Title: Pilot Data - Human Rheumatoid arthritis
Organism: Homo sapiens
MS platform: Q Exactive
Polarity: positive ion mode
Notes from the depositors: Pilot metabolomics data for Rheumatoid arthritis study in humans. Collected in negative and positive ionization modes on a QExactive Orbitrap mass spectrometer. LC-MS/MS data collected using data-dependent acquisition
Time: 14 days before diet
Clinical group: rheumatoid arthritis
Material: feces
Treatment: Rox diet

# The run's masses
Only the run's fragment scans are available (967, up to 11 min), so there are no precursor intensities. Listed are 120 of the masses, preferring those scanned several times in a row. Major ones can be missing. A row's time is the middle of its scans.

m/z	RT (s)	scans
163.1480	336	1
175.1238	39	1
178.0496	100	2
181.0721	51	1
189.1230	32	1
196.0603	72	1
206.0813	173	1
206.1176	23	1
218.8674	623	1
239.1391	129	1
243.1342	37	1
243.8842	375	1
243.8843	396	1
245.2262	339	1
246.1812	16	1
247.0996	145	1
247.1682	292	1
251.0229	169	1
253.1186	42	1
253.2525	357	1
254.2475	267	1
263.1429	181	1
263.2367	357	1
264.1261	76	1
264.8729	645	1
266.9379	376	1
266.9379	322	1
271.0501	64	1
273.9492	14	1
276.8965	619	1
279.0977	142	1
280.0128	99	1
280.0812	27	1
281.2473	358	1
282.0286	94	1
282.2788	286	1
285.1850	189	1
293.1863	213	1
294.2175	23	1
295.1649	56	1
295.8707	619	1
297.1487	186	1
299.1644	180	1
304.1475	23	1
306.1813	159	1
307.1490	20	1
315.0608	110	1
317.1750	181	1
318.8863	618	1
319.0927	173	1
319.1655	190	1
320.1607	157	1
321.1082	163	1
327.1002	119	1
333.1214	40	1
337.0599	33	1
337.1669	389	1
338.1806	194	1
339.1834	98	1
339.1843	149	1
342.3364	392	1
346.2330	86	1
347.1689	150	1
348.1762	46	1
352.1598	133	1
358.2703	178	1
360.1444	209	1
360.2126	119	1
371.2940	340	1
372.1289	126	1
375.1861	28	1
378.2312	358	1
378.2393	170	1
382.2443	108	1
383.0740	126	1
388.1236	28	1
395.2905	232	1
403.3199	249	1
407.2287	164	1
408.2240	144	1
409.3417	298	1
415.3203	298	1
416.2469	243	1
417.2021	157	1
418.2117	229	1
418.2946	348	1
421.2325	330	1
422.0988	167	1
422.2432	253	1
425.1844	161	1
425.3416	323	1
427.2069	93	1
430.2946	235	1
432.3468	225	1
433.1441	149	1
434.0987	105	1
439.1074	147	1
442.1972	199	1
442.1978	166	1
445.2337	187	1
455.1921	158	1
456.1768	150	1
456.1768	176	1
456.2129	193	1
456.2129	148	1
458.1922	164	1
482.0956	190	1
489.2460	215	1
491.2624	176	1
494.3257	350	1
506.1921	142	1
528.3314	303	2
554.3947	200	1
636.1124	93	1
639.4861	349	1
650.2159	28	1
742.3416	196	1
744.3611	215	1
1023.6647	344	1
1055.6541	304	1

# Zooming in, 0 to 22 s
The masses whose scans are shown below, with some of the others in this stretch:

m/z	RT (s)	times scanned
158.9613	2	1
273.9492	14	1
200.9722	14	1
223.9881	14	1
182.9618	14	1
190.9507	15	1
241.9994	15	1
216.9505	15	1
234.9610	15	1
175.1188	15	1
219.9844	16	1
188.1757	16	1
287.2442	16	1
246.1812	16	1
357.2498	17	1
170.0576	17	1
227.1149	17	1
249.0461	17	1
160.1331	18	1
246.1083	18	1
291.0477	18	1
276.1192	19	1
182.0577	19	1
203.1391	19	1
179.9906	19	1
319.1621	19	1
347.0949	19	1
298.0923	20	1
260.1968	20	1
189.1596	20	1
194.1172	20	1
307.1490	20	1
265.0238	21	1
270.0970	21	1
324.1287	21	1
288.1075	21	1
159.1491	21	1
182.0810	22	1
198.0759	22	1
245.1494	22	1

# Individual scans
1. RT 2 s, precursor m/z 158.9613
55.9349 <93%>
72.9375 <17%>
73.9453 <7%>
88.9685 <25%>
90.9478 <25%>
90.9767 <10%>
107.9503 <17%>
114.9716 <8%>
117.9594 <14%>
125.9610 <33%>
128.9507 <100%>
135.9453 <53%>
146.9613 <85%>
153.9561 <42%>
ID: Likely salt cluster ion. Estimated probability 0.80.

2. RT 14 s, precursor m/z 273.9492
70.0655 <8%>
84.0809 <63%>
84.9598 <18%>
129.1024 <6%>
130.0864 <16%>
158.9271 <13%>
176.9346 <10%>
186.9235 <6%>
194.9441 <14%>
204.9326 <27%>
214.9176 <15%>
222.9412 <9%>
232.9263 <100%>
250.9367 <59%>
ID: Likely inorganic or metal-containing ion. Estimated probability 0.80.

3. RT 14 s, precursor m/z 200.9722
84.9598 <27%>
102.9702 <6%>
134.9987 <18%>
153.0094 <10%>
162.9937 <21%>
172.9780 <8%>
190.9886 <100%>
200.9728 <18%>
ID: Likely calcium adduct ion: CaC8H3NO3+. Estimated probability 0.93.

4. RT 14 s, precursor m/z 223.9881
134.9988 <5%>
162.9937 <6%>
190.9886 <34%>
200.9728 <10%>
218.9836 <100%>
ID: Likely metal adduct ion. Estimated probability 0.58.

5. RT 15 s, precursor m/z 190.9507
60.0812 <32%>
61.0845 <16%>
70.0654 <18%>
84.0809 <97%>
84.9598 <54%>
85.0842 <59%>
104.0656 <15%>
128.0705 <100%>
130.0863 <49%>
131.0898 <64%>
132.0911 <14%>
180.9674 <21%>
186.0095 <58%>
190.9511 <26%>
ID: No confident formula. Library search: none.

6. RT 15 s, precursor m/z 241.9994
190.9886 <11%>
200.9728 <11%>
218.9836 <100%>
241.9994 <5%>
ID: Likely inorganic or metal-containing ion. Estimated probability 0.80.

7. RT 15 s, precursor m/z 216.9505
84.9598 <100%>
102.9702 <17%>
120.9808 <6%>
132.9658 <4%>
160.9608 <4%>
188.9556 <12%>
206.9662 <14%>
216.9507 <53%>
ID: Likely inorganic or metal-containing ion. Estimated probability 0.80.

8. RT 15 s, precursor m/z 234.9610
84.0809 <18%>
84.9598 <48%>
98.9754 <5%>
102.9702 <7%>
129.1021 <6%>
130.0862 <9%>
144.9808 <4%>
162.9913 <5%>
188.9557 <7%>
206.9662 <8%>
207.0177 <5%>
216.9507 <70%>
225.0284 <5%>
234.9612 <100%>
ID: Likely calcium adduct ion: CaC8H5NO3S+. Estimated probability 0.57.

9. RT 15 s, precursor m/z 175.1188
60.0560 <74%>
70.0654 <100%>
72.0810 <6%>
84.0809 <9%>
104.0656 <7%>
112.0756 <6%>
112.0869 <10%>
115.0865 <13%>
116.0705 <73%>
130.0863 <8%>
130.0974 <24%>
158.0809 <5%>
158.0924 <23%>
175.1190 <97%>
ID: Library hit: Arginine; C6H14N4O2; [M+H]+; N=C(N)NCCCC(N)C(=O)O. (Organic acids and derivatives > Carboxylic acids and derivatives).
Annotated peaks: 70.0654 C4H8N+; 72.0810 C4H10N+; 112.0869 C5H10N3+ (loss of CH5NO2); 115.0865 C5H11N2O+ (loss of CH4N2O); 116.0705 C5H10NO2+ from *CCCC(N)C(=O)O; 130.0974 C5H12N3O+ (loss of CH3NO); 158.0924 C6H12N3O2+ (loss of NH3); 175.1190 C6H15N4O2+ precursor

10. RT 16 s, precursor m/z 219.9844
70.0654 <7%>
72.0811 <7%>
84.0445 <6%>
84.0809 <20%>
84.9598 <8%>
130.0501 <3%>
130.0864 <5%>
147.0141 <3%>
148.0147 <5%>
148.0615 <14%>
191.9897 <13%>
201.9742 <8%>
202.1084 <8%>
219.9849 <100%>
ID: Neutral losses: H2O to 201.9742, CO to 191.9897. No confident formula. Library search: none.

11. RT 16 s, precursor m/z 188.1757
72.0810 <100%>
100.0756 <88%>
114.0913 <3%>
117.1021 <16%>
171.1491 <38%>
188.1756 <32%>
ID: Neutral formula C9H21N3O ([M+H]+); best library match N1-Acetylspermidine, SMILES CC(=O)NCCCNCCCCN.
Annotated peaks: 72.0810 C4H10N+ from *CCCCN; 100.0756 C5H10NO+ from *CCCNC(C)=O; 114.0913 C6H12NO+ (loss of C3H10N2); 117.1021 C5H13N2O+ from *NCCCNC(C)=O; 171.1491 C9H19N2O+ (loss of NH3); 188.1756 C9H22N3O+ precursor

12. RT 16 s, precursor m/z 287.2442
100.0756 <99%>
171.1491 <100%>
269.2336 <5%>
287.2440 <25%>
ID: Likely N1,N12-Diacetylspermine, CC(=O)NCCCNCCCCNCCCNC(C)=O (C14H30N4O2, [M+H]+). Estimated probability 0.73. Likely class: Carboximidic acids and derivatives.
Annotated peaks: 100.0756 C5H10NO+ from *CCCNC(C)=O; 171.1491 C9H19N2O+ from *CCCCNCCCNC(C)=O; 269.2336 C14H29N4O+ (loss of H2O); 287.2440 C14H31N4O2+ precursor
Structure candidates for C14H30N4O2 [M+H]+, most likely first: N1,N12-Diacetylspermine, CC(=O)NCCCNCCCCNCCCNC(C)=O: 0.73; none of these: 0.27

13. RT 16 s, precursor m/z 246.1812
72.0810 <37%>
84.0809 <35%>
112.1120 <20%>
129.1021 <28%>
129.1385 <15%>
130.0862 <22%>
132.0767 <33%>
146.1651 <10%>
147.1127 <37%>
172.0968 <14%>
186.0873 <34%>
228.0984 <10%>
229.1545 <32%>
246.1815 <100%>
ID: Likely N8-succinylspermidine, NCCCNCCCCNC(=O)CCC(=O)O (C11H23N3O3, [M+H]+). Estimated probability 0.74.
Annotated peaks: 72.0810 C4H10N+; 84.0809 C5H10N+; 112.1120 C7H14N+; 129.1021 C6H13N2O+; 129.1385 C7H17N2+ from *CCCCNCCCN; 130.0862 C6H12NO2+; 132.0767 C4H10N3O2+; 146.1651 C7H20N3+ from *NCCCCNCCCN; 147.1127 C6H15N2O2+ (loss of C5H9NO); 172.0968 C8H14NO3+ from *CCCCNC(=O)CCC(=O)O; 229.1545 C11H21N2O3+ (loss of NH3); 246.1815 C11H24N3O3+ precursor
Structure candidates for C11H23N3O3 [M+H]+, most likely first: N8-succinylspermidine, NCCCNCCCCNC(=O)CCC(=O)O: 0.74; 4-[4-aminobutyl(3-aminopropyl)amino]-4-oxobutanoic acid, NCCCCN(CCCN)C(=O)CCC(=O)O: 0.04; none of these: 0.22

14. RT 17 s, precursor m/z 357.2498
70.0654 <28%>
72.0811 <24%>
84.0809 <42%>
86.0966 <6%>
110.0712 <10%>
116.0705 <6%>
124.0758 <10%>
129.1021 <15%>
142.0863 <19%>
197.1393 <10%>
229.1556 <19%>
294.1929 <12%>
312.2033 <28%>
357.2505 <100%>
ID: Candidate ion formulas, none certain: C17H33N4O4+ 0.53. The first would be C17H32N4O4 as [M+H]+. If C17H33N4O4+: peaks explained: 229.1556 C11H21N2O3+, 197.1393 C9H17N4O+, 142.0863 C7H12NO2+, 129.1021 C6H13N2O+, 124.0758 C7H10NO+, 116.0705 C5H10NO2+, 110.0712 C5H8N3+, 86.0966 C5H12N+, 84.0809 C5H10N+, 72.0811 C4H10N+, 70.0654 C4H8N+. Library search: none.

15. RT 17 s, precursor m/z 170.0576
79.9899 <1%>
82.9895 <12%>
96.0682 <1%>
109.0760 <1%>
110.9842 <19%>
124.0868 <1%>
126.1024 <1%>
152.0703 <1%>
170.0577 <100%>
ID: Neutral losses: C3H9N to 110.9842. Candidate ion formulas, none certain: C4H13NO4P+ 0.64. If C4H13NO4P+: peaks explained: 110.9842 CH4O4P+, 82.9895 H4O3P+. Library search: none.

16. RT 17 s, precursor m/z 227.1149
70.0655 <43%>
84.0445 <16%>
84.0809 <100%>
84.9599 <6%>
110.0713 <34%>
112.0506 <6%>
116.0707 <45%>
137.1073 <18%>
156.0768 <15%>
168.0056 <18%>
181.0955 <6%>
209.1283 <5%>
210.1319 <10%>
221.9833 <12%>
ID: Ion formula probably C9H20KN2O2+. This ion alone may not settle the call. Estimated probability 0.55.
Annotated peaks: 70.0655 C4H8N+; 84.0445 C4H6NO+; 84.0809 C5H10N+; 116.0707 C5H10NO2+; 137.1073 C8H13N2+

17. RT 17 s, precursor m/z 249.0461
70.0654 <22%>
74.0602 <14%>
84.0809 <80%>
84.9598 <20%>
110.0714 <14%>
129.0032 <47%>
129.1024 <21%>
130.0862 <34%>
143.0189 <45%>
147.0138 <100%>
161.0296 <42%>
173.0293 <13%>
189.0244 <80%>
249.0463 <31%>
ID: Neutral losses: C2H4O2 to 189.0244. No confident formula. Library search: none.

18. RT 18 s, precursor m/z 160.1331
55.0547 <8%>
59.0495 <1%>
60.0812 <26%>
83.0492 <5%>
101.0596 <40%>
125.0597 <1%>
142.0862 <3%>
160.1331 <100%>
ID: Ion formula C8H18NO2+; adduct and structure open. Estimated probability 1.00.
Annotated peaks: 55.0547 C4H7+; 60.0812 C3H10N+; 83.0492 C5H7O+; 101.0596 C5H9O2+ (loss of C3H9N); 160.1331 C8H18NO2+ precursor

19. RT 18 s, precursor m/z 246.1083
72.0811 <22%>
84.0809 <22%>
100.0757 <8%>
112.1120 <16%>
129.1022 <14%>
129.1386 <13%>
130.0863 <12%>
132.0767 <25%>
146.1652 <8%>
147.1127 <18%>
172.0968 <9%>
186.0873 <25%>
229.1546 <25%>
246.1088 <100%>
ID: Neutral losses: C2H4O2 to 186.0873. Low-mass fragments fit 172.0968 C8H14NO3+, 147.1127 C6H15N2O2+, 130.0863 C6H12NO2+, 129.1022 C6H13N2O+, 112.1120 C7H14N+, 100.0757 C5H10NO+, 84.0809 C5H10N+, 72.0811 C4H10N+. Possible markers: 84.0809 (lysine or pipecolate immonium). No confident formula. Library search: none.

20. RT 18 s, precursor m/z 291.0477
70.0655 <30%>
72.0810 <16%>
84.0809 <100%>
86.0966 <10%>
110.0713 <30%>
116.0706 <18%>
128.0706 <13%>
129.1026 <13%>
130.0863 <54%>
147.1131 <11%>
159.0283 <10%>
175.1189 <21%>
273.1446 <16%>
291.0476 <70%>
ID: Low-mass fragments fit 130.0863 C6H12NO2+, 128.0706 C6H10NO2+, 116.0706 C5H10NO2+, 110.0713 C5H8N3+, 86.0966 C5H12N+, 84.0809 C5H10N+, 72.0810 C4H10N+, 70.0655 C4H8N+. Possible markers: 110.0713 (histidine immonium), 84.0809 (lysine or pipecolate immonium), 70.0655 (proline immonium). No confident formula. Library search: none.

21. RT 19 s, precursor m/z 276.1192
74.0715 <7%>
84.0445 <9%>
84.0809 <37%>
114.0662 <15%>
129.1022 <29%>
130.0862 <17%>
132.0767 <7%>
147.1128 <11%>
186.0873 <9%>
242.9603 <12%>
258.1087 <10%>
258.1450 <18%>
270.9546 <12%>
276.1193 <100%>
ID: Ion formula probably C10H18N3O6+. Estimated probability 0.79. Likely class: Carboxylic acids and derivatives. A better scan would help confirm this.
Annotated peaks: 84.0445 C4H6NO+; 84.0809 C5H10N+; 114.0662 C4H8N3O+; 129.1022 C6H13N2O+; 130.0862 C6H12NO2+; 132.0767 C4H10N3O2+; 147.1128 C6H15N2O2+; 186.0873 C7H12N3O3+ (loss of C3H6O3); 258.1087 C10H16N3O5+ (loss of H2O); 276.1193 C10H18N3O6+ precursor

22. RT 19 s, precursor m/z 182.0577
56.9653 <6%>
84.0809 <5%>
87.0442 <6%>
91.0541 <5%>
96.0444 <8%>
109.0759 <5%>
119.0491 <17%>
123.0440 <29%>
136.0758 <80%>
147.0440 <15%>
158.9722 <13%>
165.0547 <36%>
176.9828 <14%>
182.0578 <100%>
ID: Low-mass fragments fit 123.0440 C7H7O2+, 96.0444 C5H6NO+, 91.0541 C7H7+, 87.0442 C4H7O2+, 84.0809 C5H10N+. No confident formula. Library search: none.

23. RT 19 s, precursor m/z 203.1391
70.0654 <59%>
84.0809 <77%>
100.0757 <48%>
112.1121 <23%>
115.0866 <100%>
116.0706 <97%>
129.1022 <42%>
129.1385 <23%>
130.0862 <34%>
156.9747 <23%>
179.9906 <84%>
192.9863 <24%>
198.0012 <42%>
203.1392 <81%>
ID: Likely formula C9H18N2O3 ([M+H]+, ion C9H19N2O3+). Estimated probability 0.79. Likely class: Carboxylic acids and derivatives.
Annotated peaks: 70.0654 C4H8N+; 84.0809 C5H10N+; 100.0757 C5H10NO+; 112.1121 C7H14N+ (loss of C2H5NO3); 115.0866 C5H11N2O+ (loss of C4H8O2); 116.0706 C5H10NO2+ (loss of C4H9NO); 129.1022 C6H13N2O+ (loss of C3H6O2); 129.1385 C7H17N2+ (loss of C2H2O3); 130.0862 C6H12NO2+ (loss of C3H7NO); 203.1392 C9H19N2O3+ precursor

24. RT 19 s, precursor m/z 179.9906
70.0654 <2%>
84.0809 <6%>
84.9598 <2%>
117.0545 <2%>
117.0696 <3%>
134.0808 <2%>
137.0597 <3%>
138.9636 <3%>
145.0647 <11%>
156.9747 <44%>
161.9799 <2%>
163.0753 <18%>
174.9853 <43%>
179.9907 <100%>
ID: No confident formula. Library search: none.

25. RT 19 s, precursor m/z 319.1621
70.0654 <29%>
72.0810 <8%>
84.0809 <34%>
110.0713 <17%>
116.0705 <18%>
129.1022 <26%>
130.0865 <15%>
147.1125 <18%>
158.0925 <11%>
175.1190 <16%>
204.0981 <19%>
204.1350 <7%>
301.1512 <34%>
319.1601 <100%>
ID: Likely formula C12H22N4O6 ([M+H]+, ion C12H23N4O6+). Estimated probability 0.73.
Annotated peaks: 70.0654 C4H8N+; 72.0810 C4H10N+; 84.0809 C5H10N+; 110.0713 C5H8N3+; 116.0705 C5H10NO2+; 129.1022 C6H13N2O+; 130.0865 C6H12NO2+; 147.1125 C6H15N2O2+; 158.0925 C6H12N3O2+; 175.1190 C6H15N4O2+; 204.0981 C7H14N3O4+; 204.1350 C8H18N3O3+; 301.1512 C12H21N4O5+ (loss of H2O); 319.1601 C12H23N4O6+ precursor

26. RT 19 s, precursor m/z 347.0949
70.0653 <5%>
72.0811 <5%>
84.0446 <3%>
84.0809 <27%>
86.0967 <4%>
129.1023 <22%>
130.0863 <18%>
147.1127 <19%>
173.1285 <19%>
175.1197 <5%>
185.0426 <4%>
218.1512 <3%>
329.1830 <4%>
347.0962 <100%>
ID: Neutral losses: C6H10O5 to 185.0426. Low-mass fragments fit 130.0863 C6H12NO2+, 129.1023 C6H13N2O+, 86.0967 C5H12N+, 84.0809 C5H10N+, 84.0446 C4H6NO+, 72.0811 C4H10N+, 70.0653 C4H8N+. Possible markers: 84.0809 (lysine or pipecolate immonium), 70.0653 (proline immonium). No confident formula. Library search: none.

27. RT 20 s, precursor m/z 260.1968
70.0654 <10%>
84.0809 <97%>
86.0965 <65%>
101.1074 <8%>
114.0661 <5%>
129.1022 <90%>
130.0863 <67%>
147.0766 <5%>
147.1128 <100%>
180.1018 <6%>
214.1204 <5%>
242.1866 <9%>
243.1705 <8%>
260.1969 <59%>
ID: Likely formula C12H25N3O3 ([M+H]+, ion C12H26N3O3+). Estimated probability 0.98.
Annotated peaks: 70.0654 C4H8N+; 84.0809 C5H10N+; 86.0965 C5H12N+; 101.1074 C5H13N2+; 114.0661 C4H8N3O+; 129.1022 C6H13N2O+; 130.0863 C6H12NO2+; 147.0766 C5H11N2O3+; 147.1128 C6H15N2O2+; 242.1866 C12H24N3O2+ (loss of H2O); 243.1705 C12H23N2O3+ (loss of NH3); 260.1969 C12H26N3O3+ precursor
Structure candidates for C12H25N3O3 [M+H]+, most likely first: isoleucyl-lysine, CCC(C)C(N)C(=O)NC(CCCCN)C(=O)O: 0.20; leucyllysine, CC(C)CC(N)C(=O)NC(CCCCN)C(=O)O: 0.12; none of these: 0.68

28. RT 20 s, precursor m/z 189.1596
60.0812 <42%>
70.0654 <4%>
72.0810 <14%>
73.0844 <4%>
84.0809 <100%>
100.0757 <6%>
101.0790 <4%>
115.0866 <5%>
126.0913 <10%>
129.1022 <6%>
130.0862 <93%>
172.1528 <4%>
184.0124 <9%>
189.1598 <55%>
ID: Ion formula C9H21N2O2+; adduct and structure open. Estimated probability 1.00. Likely class: Carboxylic acids and derivatives.
Annotated peaks: 60.0812 C3H10N+; 72.0810 C4H10N+; 84.0809 C5H10N+; 100.0757 C5H10NO+ (loss of C4H11NO); 115.0866 C5H11N2O+ (loss of C4H10O); 126.0913 C7H12NO+; 129.1022 C6H13N2O+ (loss of C3H8O); 130.0862 C6H12NO2+ (loss of C3H9N); 189.1598 C9H21N2O2+ precursor

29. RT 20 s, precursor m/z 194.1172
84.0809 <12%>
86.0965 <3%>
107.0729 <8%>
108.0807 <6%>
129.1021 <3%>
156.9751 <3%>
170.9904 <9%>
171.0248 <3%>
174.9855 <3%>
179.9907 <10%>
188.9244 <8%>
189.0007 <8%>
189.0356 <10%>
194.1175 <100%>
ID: Ion formula probably C11H16NO2+.

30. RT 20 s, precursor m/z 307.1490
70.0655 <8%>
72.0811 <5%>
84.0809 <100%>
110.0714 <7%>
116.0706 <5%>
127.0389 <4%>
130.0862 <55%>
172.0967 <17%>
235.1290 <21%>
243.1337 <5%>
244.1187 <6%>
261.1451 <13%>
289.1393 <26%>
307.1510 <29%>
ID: Likely formula C12H22N2O7 ([M+H]+, ion C12H23N2O7+). Estimated probability 0.96. Likely class: Carboxylic acids and derivatives.
Annotated peaks: 70.0655 C4H8N+; 72.0811 C4H10N+; 84.0809 C5H10N+; 116.0706 C5H10NO2+; 127.0389 C6H7O3+; 130.0862 C6H12NO2+; 172.0967 C8H14NO3+; 235.1290 C9H19N2O5+ (loss of C3H4O2); 243.1337 C11H19N2O4+ (loss of CH2O2 + H2O); 244.1187 C11H18NO5+ (loss of CH5NO2); 261.1451 C11H21N2O5+ (loss of CH2O2); 289.1393 C12H21N2O6+ (loss of H2O); 307.1510 C12H23N2O7+ precursor

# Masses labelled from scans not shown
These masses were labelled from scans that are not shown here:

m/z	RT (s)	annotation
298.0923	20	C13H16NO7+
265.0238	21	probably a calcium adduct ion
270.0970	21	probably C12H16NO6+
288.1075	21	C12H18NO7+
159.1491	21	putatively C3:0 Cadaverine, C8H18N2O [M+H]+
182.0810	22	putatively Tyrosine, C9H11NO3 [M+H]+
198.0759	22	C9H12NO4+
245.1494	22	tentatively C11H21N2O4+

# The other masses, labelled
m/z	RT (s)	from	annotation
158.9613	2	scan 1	probably a salt cluster ion
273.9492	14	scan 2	probably an inorganic or metal-containing ion
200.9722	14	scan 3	probably a calcium adduct ion
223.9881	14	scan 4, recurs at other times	probably a metal adduct ion (perhaps background, or a peak's tail)
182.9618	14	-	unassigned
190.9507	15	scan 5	unassigned
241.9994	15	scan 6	probably an inorganic or metal-containing ion
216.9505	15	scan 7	probably an inorganic or metal-containing ion
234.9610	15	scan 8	probably a calcium adduct ion
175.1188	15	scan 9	putatively Arginine, C6H14N4O2 [M+H]+
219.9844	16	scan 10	unassigned
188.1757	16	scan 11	putatively N1-Acetylspermidine, C9H21N3O [M+H]+
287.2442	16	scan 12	likely N1,N12-Diacetylspermine, C14H30N4O2 [M+H]+
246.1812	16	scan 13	likely N8-succinylspermidine, C11H23N3O3 [M+H]+
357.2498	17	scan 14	unassigned
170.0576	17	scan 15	unassigned
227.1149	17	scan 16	tentatively C9H20KN2O2+
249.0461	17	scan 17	unassigned
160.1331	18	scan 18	C8H18NO2+
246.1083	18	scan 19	unassigned
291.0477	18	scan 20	unassigned
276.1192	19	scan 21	tentatively C10H18N3O6+
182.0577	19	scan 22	unassigned
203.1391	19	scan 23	probably C9H18N2O3 [M+H]+
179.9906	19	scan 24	unassigned
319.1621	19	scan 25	probably C12H22N4O6 [M+H]+
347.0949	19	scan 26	unassigned
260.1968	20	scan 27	probably C12H25N3O3 [M+H]+
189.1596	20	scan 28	C9H21N2O2+
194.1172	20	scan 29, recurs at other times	tentatively C11H16NO2+ (perhaps background, or a peak's tail)
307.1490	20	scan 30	probably C12H22N2O7 [M+H]+
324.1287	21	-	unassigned